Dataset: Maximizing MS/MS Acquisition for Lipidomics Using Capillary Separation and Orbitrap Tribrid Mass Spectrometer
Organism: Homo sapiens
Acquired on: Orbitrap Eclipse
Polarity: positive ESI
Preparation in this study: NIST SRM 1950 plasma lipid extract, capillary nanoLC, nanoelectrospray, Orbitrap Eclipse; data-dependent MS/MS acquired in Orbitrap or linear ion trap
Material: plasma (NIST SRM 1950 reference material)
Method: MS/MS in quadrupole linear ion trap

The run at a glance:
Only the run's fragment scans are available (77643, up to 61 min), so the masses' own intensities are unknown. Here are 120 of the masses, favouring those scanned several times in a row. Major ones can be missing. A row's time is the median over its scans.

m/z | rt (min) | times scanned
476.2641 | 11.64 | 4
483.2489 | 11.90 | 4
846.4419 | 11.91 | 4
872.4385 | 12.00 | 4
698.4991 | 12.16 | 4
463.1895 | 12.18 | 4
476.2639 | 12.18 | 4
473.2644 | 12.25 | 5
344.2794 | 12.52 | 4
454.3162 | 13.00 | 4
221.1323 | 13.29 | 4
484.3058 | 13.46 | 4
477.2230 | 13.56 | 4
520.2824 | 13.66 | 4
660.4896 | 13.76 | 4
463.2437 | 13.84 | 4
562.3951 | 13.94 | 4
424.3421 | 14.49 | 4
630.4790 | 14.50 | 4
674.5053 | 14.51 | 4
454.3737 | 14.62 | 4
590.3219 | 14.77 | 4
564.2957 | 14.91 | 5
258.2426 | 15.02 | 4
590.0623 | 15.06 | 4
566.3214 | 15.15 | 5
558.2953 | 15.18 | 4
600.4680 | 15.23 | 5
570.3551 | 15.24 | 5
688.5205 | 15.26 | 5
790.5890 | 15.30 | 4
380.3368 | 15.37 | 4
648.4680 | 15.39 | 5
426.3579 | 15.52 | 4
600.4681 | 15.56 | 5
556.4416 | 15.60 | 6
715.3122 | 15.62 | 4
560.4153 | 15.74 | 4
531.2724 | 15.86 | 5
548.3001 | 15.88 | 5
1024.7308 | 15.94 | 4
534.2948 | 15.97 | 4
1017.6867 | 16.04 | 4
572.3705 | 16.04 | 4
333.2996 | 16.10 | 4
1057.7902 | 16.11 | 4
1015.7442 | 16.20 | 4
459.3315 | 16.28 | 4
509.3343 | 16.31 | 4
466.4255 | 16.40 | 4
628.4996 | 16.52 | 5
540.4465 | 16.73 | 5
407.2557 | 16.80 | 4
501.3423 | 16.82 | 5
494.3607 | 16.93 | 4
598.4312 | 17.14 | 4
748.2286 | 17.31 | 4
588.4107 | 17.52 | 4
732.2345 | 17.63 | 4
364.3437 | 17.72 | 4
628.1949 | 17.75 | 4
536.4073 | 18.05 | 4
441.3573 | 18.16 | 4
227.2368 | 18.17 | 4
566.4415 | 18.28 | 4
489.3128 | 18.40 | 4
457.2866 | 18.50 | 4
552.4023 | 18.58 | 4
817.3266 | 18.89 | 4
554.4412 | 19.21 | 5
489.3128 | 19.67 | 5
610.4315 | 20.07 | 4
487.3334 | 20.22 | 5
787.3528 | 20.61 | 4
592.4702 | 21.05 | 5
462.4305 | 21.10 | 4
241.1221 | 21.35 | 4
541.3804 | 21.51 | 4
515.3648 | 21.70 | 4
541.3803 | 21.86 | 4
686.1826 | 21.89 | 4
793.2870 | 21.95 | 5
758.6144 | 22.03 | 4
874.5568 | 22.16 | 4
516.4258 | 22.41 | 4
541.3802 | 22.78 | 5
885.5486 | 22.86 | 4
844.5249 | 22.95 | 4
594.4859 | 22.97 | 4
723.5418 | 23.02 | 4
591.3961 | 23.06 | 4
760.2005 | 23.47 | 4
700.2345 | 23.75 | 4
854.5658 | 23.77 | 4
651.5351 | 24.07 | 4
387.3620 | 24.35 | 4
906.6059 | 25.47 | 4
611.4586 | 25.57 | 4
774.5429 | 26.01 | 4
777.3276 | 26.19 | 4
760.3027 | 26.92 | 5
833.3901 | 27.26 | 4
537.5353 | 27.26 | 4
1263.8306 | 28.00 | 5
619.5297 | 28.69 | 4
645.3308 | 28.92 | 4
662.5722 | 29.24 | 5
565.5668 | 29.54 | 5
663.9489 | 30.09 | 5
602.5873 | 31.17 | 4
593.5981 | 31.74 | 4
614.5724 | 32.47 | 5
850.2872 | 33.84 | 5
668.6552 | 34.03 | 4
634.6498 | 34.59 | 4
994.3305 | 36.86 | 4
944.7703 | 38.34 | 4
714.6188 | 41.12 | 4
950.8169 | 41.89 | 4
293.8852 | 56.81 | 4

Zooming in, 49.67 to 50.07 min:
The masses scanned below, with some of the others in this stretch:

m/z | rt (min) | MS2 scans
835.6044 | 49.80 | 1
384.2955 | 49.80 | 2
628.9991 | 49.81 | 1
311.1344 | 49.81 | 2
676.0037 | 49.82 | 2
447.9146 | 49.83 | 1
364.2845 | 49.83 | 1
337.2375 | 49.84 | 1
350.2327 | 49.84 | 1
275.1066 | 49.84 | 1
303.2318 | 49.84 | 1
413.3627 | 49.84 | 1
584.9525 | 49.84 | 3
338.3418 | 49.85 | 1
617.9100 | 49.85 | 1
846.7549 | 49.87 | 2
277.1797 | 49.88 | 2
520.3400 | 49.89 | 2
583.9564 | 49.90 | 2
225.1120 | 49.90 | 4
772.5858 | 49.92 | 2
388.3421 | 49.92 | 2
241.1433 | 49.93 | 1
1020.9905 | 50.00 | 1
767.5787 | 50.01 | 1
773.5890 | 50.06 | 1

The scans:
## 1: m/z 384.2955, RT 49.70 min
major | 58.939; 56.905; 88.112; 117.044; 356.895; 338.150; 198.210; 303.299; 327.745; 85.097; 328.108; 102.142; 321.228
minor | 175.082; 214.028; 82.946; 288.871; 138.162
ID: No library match. Formula: undetermined.

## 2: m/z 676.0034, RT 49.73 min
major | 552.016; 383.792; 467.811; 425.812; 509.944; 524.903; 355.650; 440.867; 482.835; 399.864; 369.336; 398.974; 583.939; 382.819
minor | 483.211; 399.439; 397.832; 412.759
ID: Reads as inorganic or metal-containing ion. Confidence 0.65.

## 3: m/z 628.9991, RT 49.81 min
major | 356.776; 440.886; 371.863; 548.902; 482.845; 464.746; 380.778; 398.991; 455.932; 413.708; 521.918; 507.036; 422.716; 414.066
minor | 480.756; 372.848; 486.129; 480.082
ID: Reads as inorganic or metal-containing ion. Confidence 0.65.

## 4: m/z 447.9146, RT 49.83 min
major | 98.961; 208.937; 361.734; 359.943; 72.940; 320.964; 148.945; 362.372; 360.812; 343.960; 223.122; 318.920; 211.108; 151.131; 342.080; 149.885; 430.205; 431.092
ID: Reads as inorganic or metal-containing ion. Confidence 0.65.

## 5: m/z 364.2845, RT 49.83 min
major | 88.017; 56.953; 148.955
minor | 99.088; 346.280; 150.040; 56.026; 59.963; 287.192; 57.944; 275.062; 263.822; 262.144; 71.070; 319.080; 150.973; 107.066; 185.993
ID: Ion formula probably C22H38NO3+. Confidence 0.80.

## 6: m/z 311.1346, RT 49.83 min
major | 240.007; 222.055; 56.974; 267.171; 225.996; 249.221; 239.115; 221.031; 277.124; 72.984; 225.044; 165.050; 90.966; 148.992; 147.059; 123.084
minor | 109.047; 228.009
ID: Reads as siloxane background ion. This scan alone may not settle the call. Confidence 0.93.

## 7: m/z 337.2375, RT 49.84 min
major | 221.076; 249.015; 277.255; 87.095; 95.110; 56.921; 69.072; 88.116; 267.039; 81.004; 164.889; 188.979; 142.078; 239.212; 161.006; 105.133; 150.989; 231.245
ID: Ion formula probably C20H33O4+. Some main peaks are unassigned, so the spectrum may be mixed.

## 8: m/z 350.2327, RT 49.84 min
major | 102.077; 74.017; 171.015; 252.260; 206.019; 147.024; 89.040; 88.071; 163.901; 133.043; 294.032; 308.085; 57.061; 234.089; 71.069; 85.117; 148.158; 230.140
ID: Ion formula probably C20H32NO4+. This scan alone may not settle the call. Some main peaks are unassigned, so the spectrum may be mixed.

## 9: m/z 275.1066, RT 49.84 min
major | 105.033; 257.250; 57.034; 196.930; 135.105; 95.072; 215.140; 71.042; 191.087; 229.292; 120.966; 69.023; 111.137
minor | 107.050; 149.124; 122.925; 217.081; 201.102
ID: Ion formula probably C19H15O2+.

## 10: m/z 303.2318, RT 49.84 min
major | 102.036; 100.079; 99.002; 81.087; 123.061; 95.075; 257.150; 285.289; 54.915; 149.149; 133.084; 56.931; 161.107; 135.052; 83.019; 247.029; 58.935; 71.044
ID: Ion formula probably C20H31O2+. Some main peaks are unassigned, so the spectrum may be mixed.

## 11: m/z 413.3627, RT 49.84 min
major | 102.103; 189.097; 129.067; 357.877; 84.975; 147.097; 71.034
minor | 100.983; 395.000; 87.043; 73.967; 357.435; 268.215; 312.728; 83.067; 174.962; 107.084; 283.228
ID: Ion formula probably C25H49O4+. Confidence 0.56.
Peaks:
- 87.043: C4H7O2+

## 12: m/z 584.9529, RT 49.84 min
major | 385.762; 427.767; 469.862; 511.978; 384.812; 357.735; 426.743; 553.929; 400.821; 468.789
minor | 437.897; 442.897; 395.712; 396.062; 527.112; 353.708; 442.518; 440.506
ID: Reads as inorganic or metal-containing ion. Confidence 0.65.

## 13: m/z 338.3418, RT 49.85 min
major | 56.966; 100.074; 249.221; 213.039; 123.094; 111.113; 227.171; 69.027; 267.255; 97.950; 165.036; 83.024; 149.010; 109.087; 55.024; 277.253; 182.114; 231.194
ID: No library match. Formula: undetermined.

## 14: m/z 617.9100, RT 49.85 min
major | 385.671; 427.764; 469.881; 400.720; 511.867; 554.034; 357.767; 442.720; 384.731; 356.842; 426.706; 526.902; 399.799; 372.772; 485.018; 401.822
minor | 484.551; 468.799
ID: Reads as inorganic or metal-containing ion. Confidence 0.65.

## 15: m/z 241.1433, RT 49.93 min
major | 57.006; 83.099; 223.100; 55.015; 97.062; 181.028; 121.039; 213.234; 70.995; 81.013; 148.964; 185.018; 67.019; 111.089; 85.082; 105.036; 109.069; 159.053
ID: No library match. Formula: undetermined.

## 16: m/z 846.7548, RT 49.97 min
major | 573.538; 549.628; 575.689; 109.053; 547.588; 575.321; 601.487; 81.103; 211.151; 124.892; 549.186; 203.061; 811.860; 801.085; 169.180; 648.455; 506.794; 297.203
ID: Ion formula probably C53H100NO6+.

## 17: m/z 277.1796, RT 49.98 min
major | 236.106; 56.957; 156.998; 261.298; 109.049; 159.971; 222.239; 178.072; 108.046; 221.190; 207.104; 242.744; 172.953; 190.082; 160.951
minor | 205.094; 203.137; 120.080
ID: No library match. Formula: undetermined.

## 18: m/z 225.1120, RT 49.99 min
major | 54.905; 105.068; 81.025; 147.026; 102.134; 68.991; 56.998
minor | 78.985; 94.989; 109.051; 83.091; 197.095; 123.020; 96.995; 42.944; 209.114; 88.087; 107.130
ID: The ion is C12H17O4+. This scan alone may not settle the call. Some main peaks are unassigned, so the spectrum may be mixed.

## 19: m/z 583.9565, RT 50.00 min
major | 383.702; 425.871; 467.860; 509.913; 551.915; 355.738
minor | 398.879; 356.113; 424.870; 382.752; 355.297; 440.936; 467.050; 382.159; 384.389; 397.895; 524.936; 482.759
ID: Reads as inorganic or metal-containing ion. Confidence 0.65.

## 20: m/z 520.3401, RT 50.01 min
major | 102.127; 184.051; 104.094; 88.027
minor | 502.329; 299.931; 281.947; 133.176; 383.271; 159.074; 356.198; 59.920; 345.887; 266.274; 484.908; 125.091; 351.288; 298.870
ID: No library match. Formula: undetermined.

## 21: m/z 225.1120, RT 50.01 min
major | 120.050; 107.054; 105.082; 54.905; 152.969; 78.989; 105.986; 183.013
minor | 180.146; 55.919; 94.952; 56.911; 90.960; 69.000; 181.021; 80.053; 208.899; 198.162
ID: The ion is C12H17O4+. This scan alone may not settle the call. Some main peaks are unassigned, so the spectrum may be mixed.

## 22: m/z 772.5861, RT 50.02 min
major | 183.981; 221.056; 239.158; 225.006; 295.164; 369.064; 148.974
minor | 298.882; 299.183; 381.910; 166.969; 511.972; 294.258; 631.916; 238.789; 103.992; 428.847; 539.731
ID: Ion formula probably C43H83NO8P+. This scan alone may not settle the call.

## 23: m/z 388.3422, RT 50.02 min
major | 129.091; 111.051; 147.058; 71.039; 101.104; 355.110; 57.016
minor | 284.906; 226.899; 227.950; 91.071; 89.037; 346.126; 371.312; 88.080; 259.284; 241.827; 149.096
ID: Ion formula probably C22H46NO4+. Some main peaks are unassigned, so the spectrum may be mixed.

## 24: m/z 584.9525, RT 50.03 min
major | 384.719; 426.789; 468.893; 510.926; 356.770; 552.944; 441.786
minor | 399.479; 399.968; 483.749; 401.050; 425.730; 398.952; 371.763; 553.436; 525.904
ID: Reads as inorganic or metal-containing ion. Confidence 0.65.

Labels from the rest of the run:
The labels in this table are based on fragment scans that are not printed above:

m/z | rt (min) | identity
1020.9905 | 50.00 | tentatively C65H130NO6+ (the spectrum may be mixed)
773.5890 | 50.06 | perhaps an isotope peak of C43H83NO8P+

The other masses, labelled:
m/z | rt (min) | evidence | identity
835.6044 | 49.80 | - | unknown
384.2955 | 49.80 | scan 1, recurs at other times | unknown (perhaps background, or a peak's tail)
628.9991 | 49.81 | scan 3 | probably an inorganic or metal-containing ion
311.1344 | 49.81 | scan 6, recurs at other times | probably a siloxane background ion (perhaps background, or a peak's tail)
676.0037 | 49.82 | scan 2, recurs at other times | probably an inorganic or metal-containing ion (perhaps background, or a peak's tail)
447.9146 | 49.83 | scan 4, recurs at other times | probably an inorganic or metal-containing ion (perhaps background, or a peak's tail)
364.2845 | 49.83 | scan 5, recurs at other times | tentatively C22H38NO3+ (perhaps background, or a peak's tail)
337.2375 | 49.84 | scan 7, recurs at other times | tentatively C20H33O4+ (the spectrum may be mixed) (perhaps background, or a peak's tail)
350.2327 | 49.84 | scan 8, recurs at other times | tentatively C20H32NO4+ (the spectrum may be mixed) (perhaps background, or a peak's tail)
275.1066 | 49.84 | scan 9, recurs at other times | tentatively C19H15O2+ (perhaps background, or a peak's tail)
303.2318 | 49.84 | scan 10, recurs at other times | tentatively C20H31O2+ (the spectrum may be mixed) (perhaps background, or a peak's tail)
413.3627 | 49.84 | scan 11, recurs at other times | tentatively C25H49O4+ (perhaps background, or a peak's tail)
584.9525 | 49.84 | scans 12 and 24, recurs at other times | probably an inorganic or metal-containing ion (perhaps background, or a peak's tail)
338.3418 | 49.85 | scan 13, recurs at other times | unknown (perhaps background, or a peak's tail)
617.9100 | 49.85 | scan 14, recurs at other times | probably an inorganic or metal-containing ion (perhaps background, or a peak's tail)
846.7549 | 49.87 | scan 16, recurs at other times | tentatively C53H100NO6+ (perhaps background, or a peak's tail)
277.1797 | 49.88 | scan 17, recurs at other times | unknown (perhaps background, or a peak's tail)
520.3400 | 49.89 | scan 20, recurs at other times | unknown (perhaps background, or a peak's tail)
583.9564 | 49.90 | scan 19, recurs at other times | probably an inorganic or metal-containing ion (perhaps background, or a peak's tail)
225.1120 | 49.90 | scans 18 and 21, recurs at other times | probably C12H17O4+ (the spectrum may be mixed) (perhaps background, or a peak's tail)
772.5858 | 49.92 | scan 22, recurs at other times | tentatively C43H83NO8P+ (perhaps background, or a peak's tail)
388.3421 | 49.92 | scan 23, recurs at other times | tentatively C22H46NO4+ (the spectrum may be mixed) (perhaps background, or a peak's tail)
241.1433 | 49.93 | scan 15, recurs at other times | unknown (perhaps background, or a peak's tail)
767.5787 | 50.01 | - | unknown